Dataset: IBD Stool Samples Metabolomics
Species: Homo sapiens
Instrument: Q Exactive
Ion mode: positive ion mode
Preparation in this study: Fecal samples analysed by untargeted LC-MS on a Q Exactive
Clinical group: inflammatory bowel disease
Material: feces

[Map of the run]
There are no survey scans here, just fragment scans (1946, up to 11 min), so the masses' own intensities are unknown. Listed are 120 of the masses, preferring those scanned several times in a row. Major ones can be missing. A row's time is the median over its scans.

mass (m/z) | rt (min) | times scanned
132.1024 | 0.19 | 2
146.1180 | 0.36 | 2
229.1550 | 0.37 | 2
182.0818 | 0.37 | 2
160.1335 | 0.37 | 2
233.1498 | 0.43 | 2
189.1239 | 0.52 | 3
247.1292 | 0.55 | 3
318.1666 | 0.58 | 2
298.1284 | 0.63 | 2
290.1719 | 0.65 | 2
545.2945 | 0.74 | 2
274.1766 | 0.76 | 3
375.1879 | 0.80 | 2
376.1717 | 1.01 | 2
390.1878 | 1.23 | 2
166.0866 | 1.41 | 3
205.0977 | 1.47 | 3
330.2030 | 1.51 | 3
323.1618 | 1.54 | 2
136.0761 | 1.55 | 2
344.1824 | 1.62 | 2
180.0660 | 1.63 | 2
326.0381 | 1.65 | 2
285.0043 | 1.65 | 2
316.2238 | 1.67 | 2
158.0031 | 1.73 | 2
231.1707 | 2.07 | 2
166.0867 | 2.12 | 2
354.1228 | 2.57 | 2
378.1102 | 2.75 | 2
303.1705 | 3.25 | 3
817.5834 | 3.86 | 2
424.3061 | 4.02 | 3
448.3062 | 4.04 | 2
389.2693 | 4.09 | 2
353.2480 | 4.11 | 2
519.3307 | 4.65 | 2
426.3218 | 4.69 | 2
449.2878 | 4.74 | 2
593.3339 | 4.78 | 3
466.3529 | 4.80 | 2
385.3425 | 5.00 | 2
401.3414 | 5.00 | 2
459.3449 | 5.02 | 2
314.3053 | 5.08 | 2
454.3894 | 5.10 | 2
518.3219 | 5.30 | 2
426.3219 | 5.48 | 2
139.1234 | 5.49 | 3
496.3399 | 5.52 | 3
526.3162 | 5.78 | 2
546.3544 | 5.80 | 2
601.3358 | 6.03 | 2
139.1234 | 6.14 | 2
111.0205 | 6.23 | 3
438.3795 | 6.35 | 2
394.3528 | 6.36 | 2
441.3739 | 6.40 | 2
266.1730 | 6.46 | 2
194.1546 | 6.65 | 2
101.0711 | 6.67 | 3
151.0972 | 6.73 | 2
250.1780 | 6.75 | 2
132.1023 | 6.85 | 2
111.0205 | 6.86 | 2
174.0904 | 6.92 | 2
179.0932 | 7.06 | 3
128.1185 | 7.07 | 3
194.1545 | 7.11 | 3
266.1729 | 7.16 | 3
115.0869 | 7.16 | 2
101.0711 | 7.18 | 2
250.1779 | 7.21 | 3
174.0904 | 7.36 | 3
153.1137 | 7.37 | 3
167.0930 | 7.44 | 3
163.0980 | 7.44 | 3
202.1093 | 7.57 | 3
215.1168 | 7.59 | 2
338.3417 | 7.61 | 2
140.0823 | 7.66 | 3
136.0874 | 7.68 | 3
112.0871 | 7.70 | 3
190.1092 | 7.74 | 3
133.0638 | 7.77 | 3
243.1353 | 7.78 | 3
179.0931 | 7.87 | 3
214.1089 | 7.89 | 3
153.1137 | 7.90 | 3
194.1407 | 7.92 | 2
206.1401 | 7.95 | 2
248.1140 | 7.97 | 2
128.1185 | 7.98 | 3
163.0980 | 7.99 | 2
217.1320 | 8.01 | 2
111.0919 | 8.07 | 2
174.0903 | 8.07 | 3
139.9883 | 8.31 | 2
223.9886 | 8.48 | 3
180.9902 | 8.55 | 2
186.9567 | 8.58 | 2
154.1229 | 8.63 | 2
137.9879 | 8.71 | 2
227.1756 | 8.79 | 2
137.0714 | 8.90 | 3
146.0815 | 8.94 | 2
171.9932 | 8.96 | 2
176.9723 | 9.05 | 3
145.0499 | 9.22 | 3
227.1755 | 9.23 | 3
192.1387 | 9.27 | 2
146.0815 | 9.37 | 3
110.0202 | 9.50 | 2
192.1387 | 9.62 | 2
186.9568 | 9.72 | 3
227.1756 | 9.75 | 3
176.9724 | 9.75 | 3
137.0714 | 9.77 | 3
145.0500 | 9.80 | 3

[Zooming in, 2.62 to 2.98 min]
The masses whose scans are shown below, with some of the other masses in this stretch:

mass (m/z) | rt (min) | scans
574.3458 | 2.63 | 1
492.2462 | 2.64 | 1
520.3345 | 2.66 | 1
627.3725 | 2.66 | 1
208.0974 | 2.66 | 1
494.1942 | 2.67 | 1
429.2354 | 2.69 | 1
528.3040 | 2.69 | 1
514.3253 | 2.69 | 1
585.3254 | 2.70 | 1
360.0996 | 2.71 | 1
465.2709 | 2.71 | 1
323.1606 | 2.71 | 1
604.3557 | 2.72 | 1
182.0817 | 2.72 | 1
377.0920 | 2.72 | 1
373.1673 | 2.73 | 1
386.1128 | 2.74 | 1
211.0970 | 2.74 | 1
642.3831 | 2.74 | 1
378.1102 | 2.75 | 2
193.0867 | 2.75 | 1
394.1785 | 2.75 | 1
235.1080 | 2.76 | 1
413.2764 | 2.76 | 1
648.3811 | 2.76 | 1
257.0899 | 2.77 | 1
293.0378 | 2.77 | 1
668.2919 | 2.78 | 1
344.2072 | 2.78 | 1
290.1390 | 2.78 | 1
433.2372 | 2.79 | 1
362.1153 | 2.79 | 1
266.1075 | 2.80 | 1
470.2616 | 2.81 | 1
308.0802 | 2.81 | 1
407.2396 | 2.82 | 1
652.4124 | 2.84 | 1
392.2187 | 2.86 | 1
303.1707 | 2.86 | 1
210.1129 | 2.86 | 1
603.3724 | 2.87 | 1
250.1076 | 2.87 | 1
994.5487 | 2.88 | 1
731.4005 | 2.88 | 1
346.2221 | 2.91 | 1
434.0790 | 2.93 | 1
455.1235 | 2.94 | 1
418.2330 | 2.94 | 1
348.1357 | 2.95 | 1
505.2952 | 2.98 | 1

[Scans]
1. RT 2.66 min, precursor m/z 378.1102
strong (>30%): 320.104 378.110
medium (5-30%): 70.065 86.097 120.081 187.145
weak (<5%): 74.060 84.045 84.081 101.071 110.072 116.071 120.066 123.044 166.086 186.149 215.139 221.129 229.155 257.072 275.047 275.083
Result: By mass alone: 120.081 C8H10N+, 120.066 C4H10NO3+, 116.071 C5H10NO2+, 101.071 C4H9N2O+, 86.097 C5H12N+, 84.045 C4H6NO+, 74.060 C3H8NO+, 70.065 C4H8N+. Commonly read as 120.081 (phenylalanine immonium), 86.097 (leucine or isoleucine immonium), 70.065 (proline immonium), though other structures fit. Tentative formulas, best first: C15H21N3NaO5S+ 0.22. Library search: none.

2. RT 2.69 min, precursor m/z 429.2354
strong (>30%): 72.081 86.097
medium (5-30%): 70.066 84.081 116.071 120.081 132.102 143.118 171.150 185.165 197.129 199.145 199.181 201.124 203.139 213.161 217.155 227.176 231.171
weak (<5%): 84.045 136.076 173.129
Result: Tentative composition C19H33N4O7+. Estimated probability 0.59.
Assigned peaks:
- 231.171 C11H23N2O3+
- 227.176 C12H23N2O2+
- 217.155 C10H21N2O3+
- 213.161 C11H21N2O2+
- 203.139 C9H19N2O3+
- 201.124 C9H17N2O3+
- 199.181 C11H23N2O+
- 199.145 C10H19N2O2+
- 197.129 C10H17N2O2+
- 185.165 C10H21N2O+
- 171.150 C9H19N2O+
- 143.118 C7H15N2O+
- 136.076 C8H10NO+
- 132.102 C6H14NO2+
- 120.081 C8H10N+
- 116.071 C5H10NO2+
- 86.097 C5H12N+
- 84.081 C5H10N+
- 72.081 C4H10N+
- 70.066 C4H8N+

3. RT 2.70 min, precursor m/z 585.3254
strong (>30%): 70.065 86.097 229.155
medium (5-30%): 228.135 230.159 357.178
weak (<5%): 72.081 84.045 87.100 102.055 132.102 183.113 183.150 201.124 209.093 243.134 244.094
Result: Likely formula C26H44N6O9 ([M+H]+, ion C26H45N6O9+). Estimated probability 0.96.
Assigned peaks:
- 357.178 C15H25N4O6+
- 243.134 C11H19N2O4+
- 229.155 C11H21N2O3+
- 228.135 C10H18N3O3+
- 183.150 C10H19N2O+
- 132.102 C6H14NO2+
- 86.097 C5H12N+
- 70.065 C4H8N+

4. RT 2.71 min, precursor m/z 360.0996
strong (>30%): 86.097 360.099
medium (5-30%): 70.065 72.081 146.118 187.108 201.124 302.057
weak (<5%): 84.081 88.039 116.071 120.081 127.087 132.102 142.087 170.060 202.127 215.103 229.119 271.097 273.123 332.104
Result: By mass alone: 146.118 C7H16NO2+, 142.087 C7H12NO2+, 132.102 C6H14NO2+, 127.087 C6H11N2O+, 120.081 C8H10N+, 116.071 C5H10NO2+, 88.039 C3H6NO2+, 86.097 C5H12N+, 84.081 C5H10N+, 72.081 C4H10N+, 70.065 C4H8N+. Commonly read as 86.097 (leucine or isoleucine immonium), 70.065 (proline immonium), though other structures fit. No formula scored well. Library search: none.

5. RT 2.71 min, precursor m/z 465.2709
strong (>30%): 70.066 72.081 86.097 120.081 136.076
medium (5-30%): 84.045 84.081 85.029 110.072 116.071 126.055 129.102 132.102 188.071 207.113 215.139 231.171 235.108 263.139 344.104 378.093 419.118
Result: Tentative composition C23H37N4O6+. Estimated probability 0.71.
Assigned peaks:
- 263.139 C14H19N2O3+
- 235.108 C12H15N2O3+
- 231.171 C11H23N2O3+
- 215.139 C10H19N2O3+
- 207.113 C11H15N2O2+
- 188.071 C11H10NO2+
- 136.076 C8H10NO+
- 132.102 C6H14NO2+
- 129.102 C6H13N2O+
- 126.055 C6H8NO2+
- 120.081 C8H10N+
- 116.071 C5H10NO2+
- 110.072 C5H8N3+
- 86.097 C5H12N+
- 85.029 C4H5O2+
- 84.081 C5H10N+
- 84.045 C4H6NO+
- 72.081 C4H10N+
- 70.066 C4H8N+

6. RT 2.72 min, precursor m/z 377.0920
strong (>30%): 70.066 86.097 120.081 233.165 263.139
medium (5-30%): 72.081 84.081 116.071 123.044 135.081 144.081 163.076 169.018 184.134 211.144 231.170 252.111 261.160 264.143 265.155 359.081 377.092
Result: Losses from the precursor: H2O to 359.081. By mass alone: 144.081 C10H10N+, 135.081 C9H11O+, 123.044 C7H7O2+, 120.081 C8H10N+, 116.071 C5H10NO2+, 86.097 C5H12N+, 84.081 C5H10N+, 72.081 C4H10N+, 70.066 C4H8N+. Commonly read as 120.081 (phenylalanine immonium), 86.097 (leucine or isoleucine immonium), 84.081 (lysine or pipecolate immonium), though other structures fit. No formula scored well. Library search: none.

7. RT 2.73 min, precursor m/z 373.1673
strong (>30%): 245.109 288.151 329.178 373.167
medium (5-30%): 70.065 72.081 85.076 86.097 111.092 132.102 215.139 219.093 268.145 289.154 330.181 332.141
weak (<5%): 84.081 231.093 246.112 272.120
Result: Likely formula C19H21FN4O3 ([M+H]+, ion C19H22FN4O3+). Estimated probability 0.96. Class: Quinolines and derivatives.
Assigned peaks:
- 373.167 precursor
- 332.141 C17H19FN3O3+
- 329.178 C18H22FN4O+
- 268.145 C16H18N3O+
- 132.102 C6H14NO2+
- 111.092 C6H11N2+
- 86.097 C5H12N+
- 85.076 C4H9N2+
- 72.081 C4H10N+
- 70.065 C4H8N+
Structure candidates for C19H21FN4O3 [M+H]+, most likely first:
- CC(=N)N1CCN(c2cc3c(cc2F)c(=O)c(C(=O)O)cn3C2CC2)CC1 (in silico): 0.11
- something else: 0.89

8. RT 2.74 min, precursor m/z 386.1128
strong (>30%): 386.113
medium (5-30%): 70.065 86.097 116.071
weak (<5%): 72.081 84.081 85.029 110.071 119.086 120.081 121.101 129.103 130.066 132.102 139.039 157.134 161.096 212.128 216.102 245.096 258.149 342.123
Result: Losses from the precursor: CO2 to 342.123. By mass alone: 157.134 C8H17N2O+, 139.039 C7H7O3+, 132.102 C6H14NO2+, 130.066 C9H8N+, 129.103 C6H13N2O+, 121.101 C9H13+, 120.081 C8H10N+, 119.086 C9H11+, 116.071 C5H10NO2+, 110.071 C5H8N3+, 86.097 C5H12N+, 85.029 C4H5O2+, 84.081 C5H10N+, 72.081 C4H10N+, 70.065 C4H8N+. Commonly read as 86.097 (leucine or isoleucine immonium), 84.081 (lysine or pipecolate immonium), 70.065 (proline immonium), though other structures fit. No formula scored well. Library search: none.

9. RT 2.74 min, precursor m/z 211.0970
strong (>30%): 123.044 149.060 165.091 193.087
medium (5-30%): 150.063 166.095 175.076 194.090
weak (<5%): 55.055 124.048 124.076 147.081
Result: Likely formula C11H14O4 ([M+H]+, ion C11H15O4+). Estimated probability 1.00.
Assigned peaks:
- 193.087 C11H13O3+
- 175.076 C11H11O2+
- 165.091 C10H13O2+
- 149.060 C9H9O2+
- 123.044 C7H7O2+
Structure candidates for C11H14O4 [M+H]+, most likely first:
- O=C(O)CCCCc1cc(O)cc(O)c1: 0.42
- 5-34DiHydroxyPhenylValeric acid, O=C(O)CCCCc1ccc(O)c(O)c1: 0.08
- something else: 0.50

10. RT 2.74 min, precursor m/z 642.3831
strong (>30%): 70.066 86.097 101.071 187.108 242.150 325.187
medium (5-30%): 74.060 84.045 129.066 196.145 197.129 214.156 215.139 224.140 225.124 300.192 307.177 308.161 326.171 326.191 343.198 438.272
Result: Likely formula C29H51N7O9 ([M+H]+, ion C29H52N7O9+). Estimated probability 0.98.
Assigned peaks:
- 326.171 C15H24N3O5+
- 308.161 C15H22N3O4+
- 300.192 C14H26N3O4+
- 242.150 C11H20N3O3+
- 225.124 C11H17N2O3+
- 224.140 C11H18N3O2+
- 215.139 C10H19N2O3+
- 214.156 C10H20N3O2+
- 197.129 C10H17N2O2+
- 196.145 C10H18N3O+
- 187.108 C8H15N2O3+
- 129.066 C5H9N2O2+
- 101.071 C4H9N2O+
- 86.097 C5H12N+
- 84.045 C4H6NO+
- 74.060 C3H8NO+
- 70.066 C4H8N+

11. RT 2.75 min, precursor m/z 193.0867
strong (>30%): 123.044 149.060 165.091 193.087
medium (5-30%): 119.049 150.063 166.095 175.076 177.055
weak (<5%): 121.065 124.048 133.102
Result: Appears at about the same time as scan 9, and the two masses fit one molecule, C11H14O4, as [M+H]+ there and [M+H-H2O]+ here. So this ion is probably C11H13O3+.
Assigned peaks:
- 193.087 precursor
- 177.055 C10H9O3+
- 175.076 C11H11O2+
- 165.091 C10H13O2+
- 149.060 C9H9O2+
- 123.044 C7H7O2+
- 119.049 C8H7O+

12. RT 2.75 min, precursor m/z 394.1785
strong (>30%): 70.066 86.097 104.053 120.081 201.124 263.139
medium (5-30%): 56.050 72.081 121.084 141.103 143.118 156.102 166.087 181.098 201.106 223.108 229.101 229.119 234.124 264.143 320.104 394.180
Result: Likely formula C19H27N3O4S ([M+H]+, ion C19H28N3O4S+). Estimated probability 0.77.
Assigned peaks:
- 394.180 precursor
- 263.139 C14H19N2O3+
- 234.124 C12H16N3O2+
- 229.119 C10H17N2O4+
- 223.108 C11H15N2O3+
- 201.124 C9H17N2O3+
- 201.106 C9H17N2OS+
- 181.098 C9H13N2O2+
- 166.087 C9H12NO2+
- 156.102 C8H14NO2+
- 143.118 C7H15N2O+
- 141.103 C7H13N2O+
- 120.081 C8H10N+
- 104.053 C4H10NS+
- 86.097 C5H12N+
- 72.081 C4H10N+
- 70.066 C4H8N+
- 56.050 C3H6N+
Structure candidates for C19H27N3O4S [M+H]+, most likely first:
- Met-Pro-Phe, CSCCC(N)C(=O)N1CCCC1C(=O)NC(Cc1ccccc1)C(=O)O: 0.47
- Met-Phe-Pro, CSCCC(N)C(=O)NC(Cc1ccccc1)C(=O)N1CCCC1C(=O)O: 0.04
- something else: 0.49

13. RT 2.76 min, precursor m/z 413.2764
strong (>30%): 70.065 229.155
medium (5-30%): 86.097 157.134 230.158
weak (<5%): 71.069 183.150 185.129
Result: Likely formula C20H36N4O5 ([M+H]+, ion C20H37N4O5+). Estimated probability 0.99. Class: Polypeptides.
Assigned peaks:
- 229.155 C11H21N2O3+
- 157.134 C8H17N2O+
- 86.097 C5H12N+
- 70.065 C4H8N+

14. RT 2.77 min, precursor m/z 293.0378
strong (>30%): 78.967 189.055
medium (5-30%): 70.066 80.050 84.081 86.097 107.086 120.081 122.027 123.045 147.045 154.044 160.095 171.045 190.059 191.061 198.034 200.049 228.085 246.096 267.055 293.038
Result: By mass alone: 86.097 C5H12N+, 84.081 C5H10N+, 80.050 C5H6N+, 70.066 C4H8N+. Commonly read as 84.081 (lysine or pipecolate immonium), though other structures fit. No formula scored well. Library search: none.

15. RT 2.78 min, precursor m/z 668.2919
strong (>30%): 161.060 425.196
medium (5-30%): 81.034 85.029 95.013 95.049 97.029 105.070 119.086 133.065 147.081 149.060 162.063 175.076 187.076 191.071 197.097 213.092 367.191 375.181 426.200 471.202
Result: Likely formula C32H42O14 ([M+NH4]+, ion C32H46NO14+). Estimated probability 0.99.
Assigned peaks:
- 471.202 C26H31O8+
- 425.196 C25H29O6+
- 375.181 C21H27O6+
- 367.191 C23H27O4+
- 213.092 C14H13O2+
- 197.097 C14H13O+
- 191.071 C11H11O3+
- 187.076 C12H11O2+
- 175.076 C11H11O2+
- 161.060 C10H9O2+
- 149.060 C9H9O2+
- 147.081 C10H11O+
- 133.065 C9H9O+
- 119.086 C9H11+
- 105.070 C8H9+
- 97.029 C5H5O2+
- 95.049 C6H7O+
- 95.013 C5H3O2+
- 85.029 C4H5O2+
- 81.034 C5H5O+
Structure candidates for C32H42O14 [M+NH4]+, most likely first:
- CC1(C)OC2CC(=O)OCC23C1CC(=O)C1(C)C3CCC(C)(C(OC2OC(CO)C(O)C(O)C2O)c2ccoc2)C12OC2C(=O)O: 0.47
- Ichangin 4-glucoside, CC(C)(O)C1CC(=O)C2(C)C(CCC3(C)C(c4ccoc4)OC(=O)C4OC432)C12COC(=O)CC2OC1OC(CO)C(O)C(O)C1O: 0.08
- CC(C)(OC1OC(CO)C(O)C(O)C1O)C1CC(=O)C2(C)C(CCC3(C)C(c4ccoc4)OC(=O)C4OC432)C12COC(=O)CC2O: 0.03
- something else: 0.42

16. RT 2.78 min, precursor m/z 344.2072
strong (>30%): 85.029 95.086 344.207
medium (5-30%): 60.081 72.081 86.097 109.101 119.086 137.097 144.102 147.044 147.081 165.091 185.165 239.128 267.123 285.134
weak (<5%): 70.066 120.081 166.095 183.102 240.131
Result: Lipid: CAR 10:2;O2 (C17H29NO6, [M+H]+).
Assigned peaks:
- 344.207 precursor
- 285.134 C14H21O6+
- 267.123 C14H19O5+
- 239.128 C13H19O4+
- 183.102 C10H15O3+
- 165.091 C10H13O2+
- 147.081 C10H11O+
- 147.044 C9H7O2+
- 144.102 C7H14NO2+
- 137.097 C9H13O+
- 120.081 C8H10N+
- 119.086 C9H11+
- 109.101 C8H13+
- 95.086 C7H11+
- 86.097 C5H12N+
- 85.029 C4H5O2+
- 72.081 C4H10N+
- 70.066 C4H8N+
- 60.081 C3H10N+

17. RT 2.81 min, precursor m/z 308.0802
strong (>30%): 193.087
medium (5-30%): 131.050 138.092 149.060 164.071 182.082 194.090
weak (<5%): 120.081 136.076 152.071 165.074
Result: By mass alone: 138.092 C8H12NO+. Tentative formulas, best first: C14H15ClN3O3+ 0.24. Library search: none.

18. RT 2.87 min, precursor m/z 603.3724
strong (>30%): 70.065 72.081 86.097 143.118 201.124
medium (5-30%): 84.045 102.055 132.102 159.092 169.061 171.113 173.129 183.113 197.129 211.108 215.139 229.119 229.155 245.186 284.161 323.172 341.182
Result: Likely formula C27H50N6O9 ([M+H]+, ion C27H51N6O9+). Estimated probability 0.93. Class: Carboxylic acids and derivatives.
Assigned peaks:
- 284.161 C13H22N3O4+
- 245.186 C12H25N2O3+
- 229.155 C11H21N2O3+
- 229.119 C10H17N2O4+
- 215.139 C10H19N2O3+
- 211.108 C10H15N2O3+
- 201.124 C9H17N2O3+
- 197.129 C10H17N2O2+
- 183.113 C9H15N2O2+
- 173.129 C8H17N2O2+
- 171.113 C8H15N2O2+
- 169.061 C7H9N2O3+
- 159.092 C10H11N2+
- 143.118 C7H15N2O+
- 132.102 C6H14NO2+
- 102.055 C4H8NO2+
- 86.097 C5H12N+
- 84.045 C4H6NO+
- 72.081 C4H10N+
- 70.065 C4H8N+

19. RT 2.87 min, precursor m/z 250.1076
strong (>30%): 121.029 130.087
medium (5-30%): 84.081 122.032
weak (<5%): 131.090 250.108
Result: Likely formula C13H15NO4 ([M+H]+, ion C13H16NO4+). Estimated probability 0.98.
Assigned peaks:
- 250.108 precursor
- 130.087 C6H12NO2+
- 121.029 C7H5O2+
- 84.081 C5H10N+
Structure candidates for C13H15NO4 [M+H]+, most likely first:
- 1-(4-hydroxybenzoyl)piperidine-2-carboxylic acid, O=C(O)C1CCCCN1C(=O)c1ccc(O)cc1: 0.12
- 1-(4-hydroxybenzoyl)-2-methylpyrrolidine-2-carboxylic acid, CC1(C(=O)O)CCCN1C(=O)c1ccc(O)cc1: 0.05
- something else: 0.83

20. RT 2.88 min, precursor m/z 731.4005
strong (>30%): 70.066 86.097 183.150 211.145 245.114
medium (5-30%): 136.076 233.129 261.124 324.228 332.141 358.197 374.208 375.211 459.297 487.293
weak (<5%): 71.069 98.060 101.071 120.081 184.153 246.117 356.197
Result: By mass alone: 136.076 C8H10NO+, 86.097 C5H12N+, 70.066 C4H8N+. Commonly read as 136.076 (tyrosine immonium), 86.097 (leucine or isoleucine immonium), 70.066 (proline immonium), though other structures fit. No formula scored well. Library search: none.

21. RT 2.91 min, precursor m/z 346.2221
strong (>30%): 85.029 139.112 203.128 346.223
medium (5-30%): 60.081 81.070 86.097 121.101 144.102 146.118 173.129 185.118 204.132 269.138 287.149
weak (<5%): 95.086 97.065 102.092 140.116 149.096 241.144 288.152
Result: CAR 10:1;O2, C17H31NO6, [M+H]+; acylcarnitine by its class-specific fragments.
Assigned peaks:
- 346.223 precursor
- 287.149 C14H23O6+
- 269.138 C14H21O5+
- 241.144 C13H21O4+
- 203.128 C10H19O4+
- 185.118 C10H17O3+
- 146.118 C7H16NO2+
- 144.102 C7H14NO2+
- 139.112 C9H15O+
- 121.101 C9H13+
- 86.097 C5H12N+
- 85.029 C4H5O2+
- 81.070 C6H9+
- 60.081 C3H10N+

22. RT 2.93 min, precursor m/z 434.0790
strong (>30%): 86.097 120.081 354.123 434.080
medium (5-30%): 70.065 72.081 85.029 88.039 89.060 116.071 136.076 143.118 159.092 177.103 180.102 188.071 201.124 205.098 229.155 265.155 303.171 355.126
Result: Losses from the precursor: SO3 to 354.123. By mass alone: 159.092 C10H11N2+, 143.118 C7H15N2O+, 136.076 C8H10NO+, 120.081 C8H10N+, 116.071 C5H10NO2+, 89.060 C4H9O2+, 88.039 C3H6NO2+, 86.097 C5H12N+, 85.029 C4H5O2+, 72.081 C4H10N+, 70.065 C4H8N+. Commonly read as 120.081 (phenylalanine immonium), 86.097 (leucine or isoleucine immonium), 70.065 (proline immonium), though other structures fit. Tentative formulas, best first: C16H21ClN3O7S+ 0.40. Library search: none.

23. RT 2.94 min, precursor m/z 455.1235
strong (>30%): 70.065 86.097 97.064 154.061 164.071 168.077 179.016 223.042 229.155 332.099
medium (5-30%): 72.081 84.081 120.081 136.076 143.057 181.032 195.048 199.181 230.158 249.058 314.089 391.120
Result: Tentative formulas, best first: C18H23N4O8S+ 0.64. Top candidate: [M+H]+ of C18H22N4O8S. If C18H23N4O8S+: fragments: 249.058 C13H13O3S+, 223.042 C11H11O3S+, 195.048 C10H11O2S+, 181.032 C9H9O2S+, 179.016 C9H7O2S+, 168.077 C7H10N3O2+, 164.071 C9H10NO2+, 154.061 C6H8N3O2+, 143.057 C4H7N4O2+, 136.076 C8H10NO+, 120.081 C8H10N+, 86.097 C5H12N+, 84.081 C5H10N+, 72.081 C4H10N+, 70.065 C4H8N+. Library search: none.

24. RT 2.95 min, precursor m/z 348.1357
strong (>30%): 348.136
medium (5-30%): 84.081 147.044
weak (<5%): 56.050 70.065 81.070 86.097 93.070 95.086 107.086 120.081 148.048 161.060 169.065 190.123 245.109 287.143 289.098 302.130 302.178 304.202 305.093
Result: Losses from the precursor: CH2O2 to 302.130. Tentative formulas, best first: C17H19FN3O4+ 0.65; C20H18N3O3+ 0.21; C18H23NO4P+ 0.12. Top candidate: [M+H]+ of C17H18FN3O4. If C17H19FN3O4+: fragments: 305.093 C15H14FN2O4+, 302.130 C16H17FN3O2+, 289.098 C15H14FN2O3+, 245.109 C14H14FN2O+, 190.123 C12H16NO+, 169.065 C12H9O+, 161.060 C10H9O2+, 147.044 C9H7O2+, 120.081 C8H10N+, 107.086 C8H11+, 95.086 C7H11+, 93.070 C7H9+, 86.097 C5H12N+, 84.081 C5H10N+, 81.070 C6H9+, 70.065 C4H8N+, 56.050 C3H6N+. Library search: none.

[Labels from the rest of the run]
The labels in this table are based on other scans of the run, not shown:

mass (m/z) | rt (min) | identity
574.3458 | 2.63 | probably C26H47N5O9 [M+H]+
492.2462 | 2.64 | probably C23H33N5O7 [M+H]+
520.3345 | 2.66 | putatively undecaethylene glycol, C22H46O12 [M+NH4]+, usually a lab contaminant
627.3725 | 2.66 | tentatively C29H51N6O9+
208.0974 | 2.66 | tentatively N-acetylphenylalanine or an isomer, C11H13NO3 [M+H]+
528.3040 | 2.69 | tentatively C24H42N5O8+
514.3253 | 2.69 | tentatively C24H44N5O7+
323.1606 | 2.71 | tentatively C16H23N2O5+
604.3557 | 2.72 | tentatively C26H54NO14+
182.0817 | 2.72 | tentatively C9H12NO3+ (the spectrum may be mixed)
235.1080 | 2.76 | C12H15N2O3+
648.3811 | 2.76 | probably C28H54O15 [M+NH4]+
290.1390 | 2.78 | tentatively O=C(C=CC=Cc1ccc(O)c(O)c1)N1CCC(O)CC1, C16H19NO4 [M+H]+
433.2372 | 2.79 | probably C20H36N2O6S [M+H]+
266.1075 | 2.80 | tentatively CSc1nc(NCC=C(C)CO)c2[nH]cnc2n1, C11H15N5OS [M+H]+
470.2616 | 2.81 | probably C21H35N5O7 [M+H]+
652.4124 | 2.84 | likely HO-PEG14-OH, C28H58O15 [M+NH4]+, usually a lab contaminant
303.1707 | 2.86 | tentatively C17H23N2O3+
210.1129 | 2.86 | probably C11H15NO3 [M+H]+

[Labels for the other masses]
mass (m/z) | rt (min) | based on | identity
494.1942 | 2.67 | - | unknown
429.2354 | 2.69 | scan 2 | tentatively C19H33N4O7+
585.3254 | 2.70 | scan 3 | probably C26H44N6O9 [M+H]+
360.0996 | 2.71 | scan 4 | unknown
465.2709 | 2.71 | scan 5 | tentatively C23H37N4O6+
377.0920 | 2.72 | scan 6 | unknown
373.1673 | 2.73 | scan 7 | probably C19H21FN4O3 [M+H]+
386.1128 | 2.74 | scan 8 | unknown
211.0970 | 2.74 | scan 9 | probably C11H14O4 [M+H]+
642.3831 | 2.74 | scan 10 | probably C29H51N7O9 [M+H]+
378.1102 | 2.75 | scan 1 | unknown
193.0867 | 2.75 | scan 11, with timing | probably [M+H-H2O]+ of the molecule that gives 211.0970 (C11H14O4)
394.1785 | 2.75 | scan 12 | probably C19H27N3O4S [M+H]+
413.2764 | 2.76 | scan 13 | probably C20H36N4O5 [M+H]+
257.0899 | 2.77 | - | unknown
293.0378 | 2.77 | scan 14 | unknown
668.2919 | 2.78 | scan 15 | probably C32H42O14 [M+NH4]+
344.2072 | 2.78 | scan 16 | CAR 10:2;O2, C17H29NO6 [M+H]+
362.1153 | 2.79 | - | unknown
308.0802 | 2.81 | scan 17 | unknown
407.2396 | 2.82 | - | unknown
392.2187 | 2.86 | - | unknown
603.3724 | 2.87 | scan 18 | probably C27H50N6O9 [M+H]+
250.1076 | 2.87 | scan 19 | probably C13H15NO4 [M+H]+
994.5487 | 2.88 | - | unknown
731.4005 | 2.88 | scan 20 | unknown
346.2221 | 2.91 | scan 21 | CAR 10:1;O2, C17H31NO6 [M+H]+
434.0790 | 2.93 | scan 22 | unknown
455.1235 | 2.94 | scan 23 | unknown
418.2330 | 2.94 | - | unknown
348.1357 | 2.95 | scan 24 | unknown
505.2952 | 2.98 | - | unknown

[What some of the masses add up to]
- At 2.74 min, 2 masses probably come from one molecule, C11H14O4: 211.0970 [M+H]+ and 193.0867 [M+H-H2O]+.